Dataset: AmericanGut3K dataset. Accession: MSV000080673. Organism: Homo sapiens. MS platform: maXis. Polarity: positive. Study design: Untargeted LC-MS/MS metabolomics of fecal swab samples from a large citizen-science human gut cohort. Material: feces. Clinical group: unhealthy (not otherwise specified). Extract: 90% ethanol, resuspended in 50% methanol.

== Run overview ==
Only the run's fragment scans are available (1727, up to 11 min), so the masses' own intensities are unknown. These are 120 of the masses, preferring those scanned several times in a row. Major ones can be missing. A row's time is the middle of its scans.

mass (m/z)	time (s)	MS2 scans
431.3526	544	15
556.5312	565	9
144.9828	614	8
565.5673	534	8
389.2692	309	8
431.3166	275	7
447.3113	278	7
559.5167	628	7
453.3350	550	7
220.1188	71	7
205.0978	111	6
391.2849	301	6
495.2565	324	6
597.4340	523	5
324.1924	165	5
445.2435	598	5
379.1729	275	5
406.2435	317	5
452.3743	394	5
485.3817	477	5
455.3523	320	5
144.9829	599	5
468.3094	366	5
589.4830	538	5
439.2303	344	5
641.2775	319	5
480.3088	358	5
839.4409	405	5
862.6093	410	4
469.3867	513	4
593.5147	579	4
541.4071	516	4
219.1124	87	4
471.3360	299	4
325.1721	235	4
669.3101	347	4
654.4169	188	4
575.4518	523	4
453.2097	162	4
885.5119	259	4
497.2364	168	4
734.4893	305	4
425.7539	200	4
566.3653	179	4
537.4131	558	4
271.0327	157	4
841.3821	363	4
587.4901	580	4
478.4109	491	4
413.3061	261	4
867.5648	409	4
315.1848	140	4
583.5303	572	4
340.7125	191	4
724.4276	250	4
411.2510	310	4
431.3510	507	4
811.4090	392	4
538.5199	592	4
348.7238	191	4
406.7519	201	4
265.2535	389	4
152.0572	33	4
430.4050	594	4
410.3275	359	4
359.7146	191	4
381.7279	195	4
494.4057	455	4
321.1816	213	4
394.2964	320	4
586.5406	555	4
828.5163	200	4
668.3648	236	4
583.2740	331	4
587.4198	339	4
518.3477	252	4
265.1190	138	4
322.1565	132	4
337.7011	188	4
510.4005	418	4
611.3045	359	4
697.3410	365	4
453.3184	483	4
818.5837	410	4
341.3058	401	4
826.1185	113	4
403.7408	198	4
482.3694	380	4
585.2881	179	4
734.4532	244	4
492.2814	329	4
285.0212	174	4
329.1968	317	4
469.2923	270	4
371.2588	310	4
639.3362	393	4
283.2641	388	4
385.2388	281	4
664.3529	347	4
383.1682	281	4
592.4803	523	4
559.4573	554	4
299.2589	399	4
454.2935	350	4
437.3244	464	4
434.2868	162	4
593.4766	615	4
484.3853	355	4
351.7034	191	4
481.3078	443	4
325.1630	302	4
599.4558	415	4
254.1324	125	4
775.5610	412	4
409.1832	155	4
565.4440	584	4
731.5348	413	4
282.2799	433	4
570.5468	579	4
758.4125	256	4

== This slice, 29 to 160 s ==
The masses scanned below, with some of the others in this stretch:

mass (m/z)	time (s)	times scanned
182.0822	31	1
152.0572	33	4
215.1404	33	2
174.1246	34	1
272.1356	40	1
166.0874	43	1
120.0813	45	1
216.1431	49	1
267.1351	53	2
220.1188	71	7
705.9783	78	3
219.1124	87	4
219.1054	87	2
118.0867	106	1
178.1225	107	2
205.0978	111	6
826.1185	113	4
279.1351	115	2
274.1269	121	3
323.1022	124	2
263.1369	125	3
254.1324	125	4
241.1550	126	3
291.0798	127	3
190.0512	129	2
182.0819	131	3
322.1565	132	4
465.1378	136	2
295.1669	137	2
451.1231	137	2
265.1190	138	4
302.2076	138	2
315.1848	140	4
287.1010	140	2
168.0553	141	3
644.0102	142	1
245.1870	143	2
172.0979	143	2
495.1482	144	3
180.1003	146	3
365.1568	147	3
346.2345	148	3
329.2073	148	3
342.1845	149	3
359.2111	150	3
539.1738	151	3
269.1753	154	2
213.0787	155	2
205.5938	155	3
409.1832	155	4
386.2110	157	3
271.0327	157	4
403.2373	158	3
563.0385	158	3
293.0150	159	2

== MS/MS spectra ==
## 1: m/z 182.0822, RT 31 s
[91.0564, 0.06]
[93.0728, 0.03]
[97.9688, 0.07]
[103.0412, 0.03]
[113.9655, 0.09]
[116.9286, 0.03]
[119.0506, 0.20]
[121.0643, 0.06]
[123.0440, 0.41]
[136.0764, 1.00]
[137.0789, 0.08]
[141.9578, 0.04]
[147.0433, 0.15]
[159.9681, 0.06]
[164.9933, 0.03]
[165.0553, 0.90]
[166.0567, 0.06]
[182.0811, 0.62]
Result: Putatively Tyrosine (C9H11NO3, [M+H]+): c1(CC(N)C(=O)O)ccc(O)cc1. Class: Organic acids and derivatives > Carboxylic acids and derivatives.
Fragment ions:
  121.0643: C8H9O+ (loss of CH3NO2)
  123.0440: C7H7O2+ (loss of C2H5NO)
  136.0764: C8H10NO+ (loss of CH2O2)
  147.0433: C9H7O2+ (loss of H2O + NH3)
  165.0553: C9H9O3+ (loss of NH3)
  182.0811: C9H12NO3+ (precursor)

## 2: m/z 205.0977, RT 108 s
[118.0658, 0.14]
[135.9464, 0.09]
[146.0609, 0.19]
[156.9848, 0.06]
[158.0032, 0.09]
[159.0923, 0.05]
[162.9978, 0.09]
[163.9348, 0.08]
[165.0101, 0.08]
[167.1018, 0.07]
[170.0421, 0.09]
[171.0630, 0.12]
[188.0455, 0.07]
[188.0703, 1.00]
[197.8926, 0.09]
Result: Ion C11H13N2O2+, likely [M+H]+ of C11H12N2O2; structure open.
Fragment ions:
  118.0658: C8H8N+ (loss of C3H5NO2)
  159.0923: C10H11N2+ (loss of CH2O2)
  188.0703: C11H10NO2+ (loss of NH3)
Chance of each structure for C11H12N2O2 [M+H]+:
  2-(1H-indol-3-ylmethylamino)acetic acid, O=C(O)CNCc1c[nH]c2ccccc12, p=16%
  Tryptophan, NC(Cc1c[nH]c2ccccc12)C(=O)O, p=9%
  other, p=75%

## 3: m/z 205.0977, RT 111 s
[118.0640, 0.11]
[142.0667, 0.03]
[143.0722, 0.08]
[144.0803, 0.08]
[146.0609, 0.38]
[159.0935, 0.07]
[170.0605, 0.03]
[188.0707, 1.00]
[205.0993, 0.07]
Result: Level 2: Tryptophan | C11H12N2O2 | [M+H]+ | NC(Cc1c[nH]c2ccccc12)C(=O)O Could also be O=C(O)CNCc1c[nH]c2ccccc12. (Organoheterocyclic compounds / Indoles and derivatives).
Fragment ions:
  118.0640: C8H8N+ (loss of C3H5NO2)
  144.0803: C10H10N+ (loss of CH3NO2)
  170.0605: C11H8NO+ (loss of H2O + NH3)
  188.0707: C11H10NO2+ (loss of NH3)

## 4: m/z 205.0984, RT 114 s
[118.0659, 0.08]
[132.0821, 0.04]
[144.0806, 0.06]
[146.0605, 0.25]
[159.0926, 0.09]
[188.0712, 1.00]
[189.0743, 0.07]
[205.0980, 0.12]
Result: [M+H]+ of Tryptophan (C11H12N2O2); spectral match. NC(Cc1c[nH]c2ccccc12)C(=O)O The spectrum does not separate it from O=C(O)CNCc1c[nH]c2ccccc12. (Indoles and derivatives).
Fragment ions:
  118.0659: C8H8N+ (loss of C3H5NO2)
  144.0806: C10H10N+ (loss of CH3NO2)
  146.0605: C9H8NO+ (loss of C2H5NO)
  188.0712: C11H10NO2+ (loss of NH3)
  205.0980: C11H13N2O2+ (precursor)

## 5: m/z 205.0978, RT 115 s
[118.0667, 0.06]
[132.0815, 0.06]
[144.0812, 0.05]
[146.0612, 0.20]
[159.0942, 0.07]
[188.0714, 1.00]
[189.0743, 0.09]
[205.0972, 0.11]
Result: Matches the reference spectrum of Tryptophan. Formula C11H12N2O2, ion [M+H]+, structure NC(Cc1c[nH]c2ccccc12)C(=O)O. Alternative with the same formula: O=C(O)CNCc1c[nH]c2ccccc12. Class: Indoles and derivatives.
Fragment ions:
  132.0815: C9H10N+ (loss of C2H3NO2)
  144.0812: C10H10N+ (loss of CH3NO2)
  188.0714: C11H10NO2+ (loss of NH3)
  205.0972: C11H13N2O2+ (precursor)

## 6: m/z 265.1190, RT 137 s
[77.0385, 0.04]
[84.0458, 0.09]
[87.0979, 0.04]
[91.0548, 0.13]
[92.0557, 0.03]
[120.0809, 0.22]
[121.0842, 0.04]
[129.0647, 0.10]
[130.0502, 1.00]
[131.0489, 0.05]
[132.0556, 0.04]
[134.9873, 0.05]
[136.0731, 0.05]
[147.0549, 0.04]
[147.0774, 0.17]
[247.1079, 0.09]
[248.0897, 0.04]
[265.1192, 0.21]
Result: Formula C13H16N2O4, ion [M+H]+. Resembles Phenylacetylglutamine (NC(=O)CCC(NC(=O)Cc1ccccc1)C(=O)O) but not peak for peak; possibly an isomer. Belongs to Carboxylic acids and derivatives.
Fragment ions:
  91.0548: C7H7+
  129.0647: C5H9N2O2+
  130.0502: C5H8NO3+
  247.1079: C13H15N2O3+ (loss of H2O)
  248.0897: C13H14NO4+ (loss of NH3)
  265.1192: C13H17N2O4+ (precursor)

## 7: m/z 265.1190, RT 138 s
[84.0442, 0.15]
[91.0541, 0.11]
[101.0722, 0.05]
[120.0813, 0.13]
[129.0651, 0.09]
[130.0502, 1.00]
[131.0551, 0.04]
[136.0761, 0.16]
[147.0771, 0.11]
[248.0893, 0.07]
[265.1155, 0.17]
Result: Putatively Phenylacetylglutamine (C13H16N2O4, [M+H]+): C(CC(NC(=O)Cc1ccccc1)C(=O)O)C(N)=O. Class: Carboxylic acids and derivatives.
Fragment ions:
  84.0442: C4H6NO+
  91.0541: C7H7+ benzyl/tropylium
  129.0651: C5H9N2O2+
  130.0502: C5H8NO3+ (*C(CCC(N)=O)C(=O)O)
  136.0761: C8H10NO+ (*NC(=O)Cc1ccccc1)
  147.0771: C5H11N2O3+ (*NC(CCC(N)=O)C(=O)O)
  265.1155: C13H17N2O4+ (precursor)

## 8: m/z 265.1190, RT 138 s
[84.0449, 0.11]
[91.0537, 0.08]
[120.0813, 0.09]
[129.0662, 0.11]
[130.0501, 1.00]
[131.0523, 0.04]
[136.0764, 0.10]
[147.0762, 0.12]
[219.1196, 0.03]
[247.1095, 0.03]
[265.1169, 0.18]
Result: [M+H]+, C13H16N2O4, NC(=O)CCC(NC(=O)Cc1ccccc1)C(=O)O, Phenylacetylglutamine [level 2]. Compound class: Organic acids and derivatives > Carboxylic acids and derivatives.
Fragment ions:
  84.0449: C4H6NO+
  91.0537: C7H7+ benzyl/tropylium
  129.0662: C5H9N2O2+
  130.0501: C5H8NO3+ (*C(CCC(N)=O)C(=O)O)
  136.0764: C8H10NO+ (*NC(=O)Cc1ccccc1)
  147.0762: C5H11N2O3+ (*NC(CCC(N)=O)C(=O)O)
  265.1169: C13H17N2O4+ (precursor)

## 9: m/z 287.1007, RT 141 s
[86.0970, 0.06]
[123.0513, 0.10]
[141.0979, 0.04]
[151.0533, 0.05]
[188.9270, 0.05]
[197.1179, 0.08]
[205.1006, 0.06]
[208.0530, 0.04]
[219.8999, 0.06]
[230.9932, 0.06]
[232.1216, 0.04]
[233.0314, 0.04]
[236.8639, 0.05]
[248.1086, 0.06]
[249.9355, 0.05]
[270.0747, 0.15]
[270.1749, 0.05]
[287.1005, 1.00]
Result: Comes out with scan 7, and the two masses fit one molecule, C13H16N2O4, as [M+H]+ there and [M+Na]+ here. So this ion is probably C13H16N2NaO4+.

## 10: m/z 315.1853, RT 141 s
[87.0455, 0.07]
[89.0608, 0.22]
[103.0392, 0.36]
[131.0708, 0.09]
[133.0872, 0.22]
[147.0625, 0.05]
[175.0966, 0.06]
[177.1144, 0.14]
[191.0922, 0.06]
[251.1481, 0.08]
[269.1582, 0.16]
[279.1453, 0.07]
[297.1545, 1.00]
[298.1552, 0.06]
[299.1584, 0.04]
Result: Likely magnesium adduct ion: MgC15H31O3S+.

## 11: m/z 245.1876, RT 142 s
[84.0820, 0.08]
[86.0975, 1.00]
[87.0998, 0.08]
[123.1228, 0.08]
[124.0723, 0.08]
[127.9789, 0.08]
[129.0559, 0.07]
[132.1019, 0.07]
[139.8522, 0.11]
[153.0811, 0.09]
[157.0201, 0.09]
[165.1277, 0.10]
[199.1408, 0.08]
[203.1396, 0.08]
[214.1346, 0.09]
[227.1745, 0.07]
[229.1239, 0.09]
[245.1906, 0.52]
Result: By mass alone: 165.1277 C11H17O+, 132.1019 C6H14NO2+. No confident formula. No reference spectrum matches.

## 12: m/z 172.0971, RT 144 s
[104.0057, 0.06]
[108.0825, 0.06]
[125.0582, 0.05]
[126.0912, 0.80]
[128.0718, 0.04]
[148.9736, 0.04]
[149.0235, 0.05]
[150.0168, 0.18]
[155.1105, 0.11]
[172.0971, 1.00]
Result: Ion C8H14NO3+, likely [M+H]+ of C8H13NO3; structure open. A better scan would help confirm this.
Fragment ions:
  126.0912: C7H12NO+ (loss of CH2O2)
  172.0971: C8H14NO3+ (precursor)

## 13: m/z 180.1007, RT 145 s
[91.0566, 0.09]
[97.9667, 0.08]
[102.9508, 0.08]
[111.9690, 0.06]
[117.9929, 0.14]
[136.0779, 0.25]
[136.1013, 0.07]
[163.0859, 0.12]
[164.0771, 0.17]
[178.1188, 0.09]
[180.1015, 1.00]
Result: Tentative composition C10H14NO2+. A better scan would help confirm this.

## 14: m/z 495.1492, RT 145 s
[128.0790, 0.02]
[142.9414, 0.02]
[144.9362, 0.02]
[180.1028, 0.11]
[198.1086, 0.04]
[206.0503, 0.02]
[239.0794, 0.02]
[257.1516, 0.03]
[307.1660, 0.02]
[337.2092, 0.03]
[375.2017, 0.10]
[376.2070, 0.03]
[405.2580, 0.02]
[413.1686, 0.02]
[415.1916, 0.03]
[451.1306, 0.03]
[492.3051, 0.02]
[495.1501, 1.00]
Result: Losses from the precursor: SO3 to 415.1916. No confident formula. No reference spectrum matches.

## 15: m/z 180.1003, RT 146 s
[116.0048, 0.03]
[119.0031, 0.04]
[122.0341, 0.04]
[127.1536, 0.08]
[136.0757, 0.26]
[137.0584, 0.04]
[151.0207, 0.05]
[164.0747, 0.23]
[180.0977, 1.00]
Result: Tentative composition C8H15NNaO2+. A better scan would help confirm this.

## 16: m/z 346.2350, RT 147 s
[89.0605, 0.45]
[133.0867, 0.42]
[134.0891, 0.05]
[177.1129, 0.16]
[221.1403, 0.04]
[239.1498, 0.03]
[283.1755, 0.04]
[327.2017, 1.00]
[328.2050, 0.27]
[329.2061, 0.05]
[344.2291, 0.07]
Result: Tentatively heptaethylene glycol, OCCOCCOCCOCCOCCOCCOCCO (C14H30O8, [M+NH4]+). The selected precursor is its M+2 isotope peak.

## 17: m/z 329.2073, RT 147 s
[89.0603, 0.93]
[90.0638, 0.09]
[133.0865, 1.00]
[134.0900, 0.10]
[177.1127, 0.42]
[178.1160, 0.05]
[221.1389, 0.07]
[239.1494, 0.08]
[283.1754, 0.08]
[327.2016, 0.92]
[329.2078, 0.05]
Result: By mass alone: 133.0865 C6H13O3+, 89.0603 C4H9O2+. Commonly read as 133.0865 (polyethylene glycol unit), 89.0603 (polyethylene glycol unit), though other structures fit. No confident formula. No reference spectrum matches.

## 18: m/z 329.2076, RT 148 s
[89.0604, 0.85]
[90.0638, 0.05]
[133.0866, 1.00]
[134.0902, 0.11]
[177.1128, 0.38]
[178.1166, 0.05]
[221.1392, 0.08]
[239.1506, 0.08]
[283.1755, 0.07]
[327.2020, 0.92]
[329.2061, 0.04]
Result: By mass alone: 133.0866 C6H13O3+, 89.0604 C4H9O2+. Commonly read as 133.0866 (polyethylene glycol unit), 89.0604 (polyethylene glycol unit), though other structures fit. No confident formula. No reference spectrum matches.

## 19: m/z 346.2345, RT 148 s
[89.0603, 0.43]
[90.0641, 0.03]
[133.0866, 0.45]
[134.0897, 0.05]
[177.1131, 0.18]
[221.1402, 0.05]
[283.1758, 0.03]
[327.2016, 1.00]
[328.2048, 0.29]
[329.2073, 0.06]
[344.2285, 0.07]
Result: Tentatively heptaethylene glycol, OCCOCCOCCOCCOCCOCCOCCO (C14H30O8, [M+NH4]+). The selected precursor is its M+2 isotope peak.

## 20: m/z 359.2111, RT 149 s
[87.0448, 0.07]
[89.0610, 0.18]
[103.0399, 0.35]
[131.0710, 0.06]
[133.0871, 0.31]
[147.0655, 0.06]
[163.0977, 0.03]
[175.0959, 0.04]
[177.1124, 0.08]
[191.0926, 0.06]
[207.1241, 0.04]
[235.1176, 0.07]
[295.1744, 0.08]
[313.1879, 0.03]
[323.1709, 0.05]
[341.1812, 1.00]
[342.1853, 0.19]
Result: Likely magnesium adduct ion: MgC17H35O4S+.

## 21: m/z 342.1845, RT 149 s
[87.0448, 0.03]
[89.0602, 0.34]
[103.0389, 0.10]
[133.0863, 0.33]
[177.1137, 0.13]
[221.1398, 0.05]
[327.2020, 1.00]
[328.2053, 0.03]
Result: Likely magnesium adduct ion: MgC18H28N3S+.

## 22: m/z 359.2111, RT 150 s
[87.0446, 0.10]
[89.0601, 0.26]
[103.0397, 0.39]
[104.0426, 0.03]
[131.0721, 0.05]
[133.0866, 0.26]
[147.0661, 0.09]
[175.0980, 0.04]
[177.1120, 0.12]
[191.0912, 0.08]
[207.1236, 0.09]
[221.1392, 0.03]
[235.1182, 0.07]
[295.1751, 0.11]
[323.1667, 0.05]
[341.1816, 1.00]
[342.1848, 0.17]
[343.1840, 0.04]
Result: Likely magnesium adduct ion: MgC17H35O4S+.

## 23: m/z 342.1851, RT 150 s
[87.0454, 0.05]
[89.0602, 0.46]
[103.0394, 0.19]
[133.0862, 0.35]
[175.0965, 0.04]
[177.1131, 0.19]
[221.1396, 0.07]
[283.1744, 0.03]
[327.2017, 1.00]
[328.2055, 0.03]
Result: Likely magnesium adduct ion: MgC18H28N3S+.

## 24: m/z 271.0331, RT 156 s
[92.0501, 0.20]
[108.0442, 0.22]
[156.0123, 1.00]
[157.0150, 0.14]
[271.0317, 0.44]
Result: Level 2: sulfamethizole | C9H10N4O2S2 | [M+H]+ | s1c(C)nnc1NS(=O)(=O)c1ccc(N)cc1 No standard was run, so an isomer is possible. Class: Benzene and substituted derivatives.
Fragment ions:
  92.0501: C6H6N+ (*c1ccc(N)cc1)
  108.0442: C6H6NO+
  271.0317: C9H11N4O2S2+ (precursor)

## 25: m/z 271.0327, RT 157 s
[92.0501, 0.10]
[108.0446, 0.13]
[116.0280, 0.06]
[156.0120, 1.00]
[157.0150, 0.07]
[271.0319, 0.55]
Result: [M+H]+, C9H10N4O2S2, Cc1nnc(NS(=O)(=O)c2ccc(N)cc2)s1, sulfamethizole [level 2]. Belongs to Benzene and substituted derivatives.
Fragment ions:
  92.0501: C6H6N+ (*c1ccc(N)cc1)
  108.0446: C6H6NO+
  116.0280: C3H6N3S+
  156.0120: C6H6NO2S+ (*S(=O)(=O)c1ccc(N)cc1)
  271.0319: C9H11N4O2S2+ (precursor)

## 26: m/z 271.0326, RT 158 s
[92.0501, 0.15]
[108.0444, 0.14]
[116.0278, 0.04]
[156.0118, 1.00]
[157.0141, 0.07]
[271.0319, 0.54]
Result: Putatively sulfamethizole (C9H10N4O2S2, [M+H]+): Cc1nnc(NS(=O)(=O)c2ccc(N)cc2)s1. Compound class: Benzenoids / Benzene and substituted derivatives.
Fragment ions:
  92.0501: C6H6N+ (*c1ccc(N)cc1)
  108.0444: C6H6NO+
  116.0278: C3H6N3S+
  156.0118: C6H6NO2S+ (*S(=O)(=O)c1ccc(N)cc1)
  271.0319: C9H11N4O2S2+ (precursor)

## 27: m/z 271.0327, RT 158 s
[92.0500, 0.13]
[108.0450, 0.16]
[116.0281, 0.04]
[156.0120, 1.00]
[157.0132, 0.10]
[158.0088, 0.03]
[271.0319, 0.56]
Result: Level 2: sulfamethizole | C9H10N4O2S2 | [M+H]+ | c1(NS(=O)(=O)c2ccc(N)cc2)nnc(C)s1. Class: Benzene and substituted derivatives.
Fragment ions:
  92.0500: C6H6N+ (*c1ccc(N)cc1)
  108.0450: C6H6NO+
  116.0281: C3H6N3S+
  156.0120: C6H6NO2S+ (*S(=O)(=O)c1ccc(N)cc1)
  158.0088: C6H8NS2+
  271.0319: C9H11N4O2S2+ (precursor)

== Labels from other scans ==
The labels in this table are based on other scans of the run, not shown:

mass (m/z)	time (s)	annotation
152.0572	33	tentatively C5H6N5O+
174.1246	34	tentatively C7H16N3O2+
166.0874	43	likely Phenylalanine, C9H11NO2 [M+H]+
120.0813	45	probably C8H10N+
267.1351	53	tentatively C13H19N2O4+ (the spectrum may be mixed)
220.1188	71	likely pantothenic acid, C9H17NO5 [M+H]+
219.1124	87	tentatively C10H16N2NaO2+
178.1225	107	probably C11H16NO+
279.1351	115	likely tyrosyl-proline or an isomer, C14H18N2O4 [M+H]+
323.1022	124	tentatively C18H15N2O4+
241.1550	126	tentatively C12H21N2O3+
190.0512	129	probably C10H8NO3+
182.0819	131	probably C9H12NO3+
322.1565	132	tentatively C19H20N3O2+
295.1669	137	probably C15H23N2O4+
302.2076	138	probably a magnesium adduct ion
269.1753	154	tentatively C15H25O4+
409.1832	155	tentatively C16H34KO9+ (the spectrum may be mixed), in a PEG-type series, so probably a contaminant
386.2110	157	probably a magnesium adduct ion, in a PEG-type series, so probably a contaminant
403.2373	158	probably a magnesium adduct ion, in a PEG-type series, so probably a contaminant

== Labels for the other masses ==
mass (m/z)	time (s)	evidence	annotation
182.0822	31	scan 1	putatively Tyrosine, C9H11NO3 [M+H]+
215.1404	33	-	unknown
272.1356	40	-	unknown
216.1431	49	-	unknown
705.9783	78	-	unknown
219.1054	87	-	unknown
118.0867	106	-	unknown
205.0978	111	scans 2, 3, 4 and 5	putatively Tryptophan or an isomer, C11H12N2O2 [M+H]+
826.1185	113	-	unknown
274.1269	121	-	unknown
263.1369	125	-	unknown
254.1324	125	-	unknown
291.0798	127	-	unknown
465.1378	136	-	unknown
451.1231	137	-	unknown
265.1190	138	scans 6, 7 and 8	putatively Phenylacetylglutamine, C13H16N2O4 [M+H]+
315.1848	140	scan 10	probably a magnesium adduct ion, in a PEG-type series, so probably a contaminant
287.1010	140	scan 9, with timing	probably [M+Na]+ of the molecule that gives 265.1190 (putatively Phenylacetylglutamine)
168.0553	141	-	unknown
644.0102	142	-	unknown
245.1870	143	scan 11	unknown
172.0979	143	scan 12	probably C8H13NO3 [M+H]+
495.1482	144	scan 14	unknown
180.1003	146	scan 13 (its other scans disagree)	tentatively C10H14NO2+
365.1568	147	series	likely an ethoxylated polymer, one of a series with steps of C2H4O
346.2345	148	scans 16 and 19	perhaps an isotope peak of C14H34NO8+
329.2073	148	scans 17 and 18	unknown
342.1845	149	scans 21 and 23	probably a magnesium adduct ion, in a PEG-type series, so probably a contaminant
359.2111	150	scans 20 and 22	probably a magnesium adduct ion, in a PEG-type series, so probably a contaminant
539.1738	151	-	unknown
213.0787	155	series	likely an ethoxylated polymer, one of a series with steps of C2H4O
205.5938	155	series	likely an ethoxylated polymer, one of a series with steps of C2H4O
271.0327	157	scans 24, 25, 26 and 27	putatively sulfamethizole, C9H10N4O2S2 [M+H]+, often an added standard
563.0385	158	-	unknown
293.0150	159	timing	probably [M+Na]+ of the molecule that gives 271.0327 (putatively sulfamethizole), often an added standard

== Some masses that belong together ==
- At 138 s, 2 masses probably come from one molecule, putatively Phenylacetylglutamine (C13H16N2O4): 265.1190 [M+H]+ and 287.1010 [M+Na]+.
- At 157 s, 2 masses probably come from one molecule, putatively sulfamethizole (C9H10N4O2S2), often an added standard: 271.0327 [M+H]+ and 293.0150 [M+Na]+.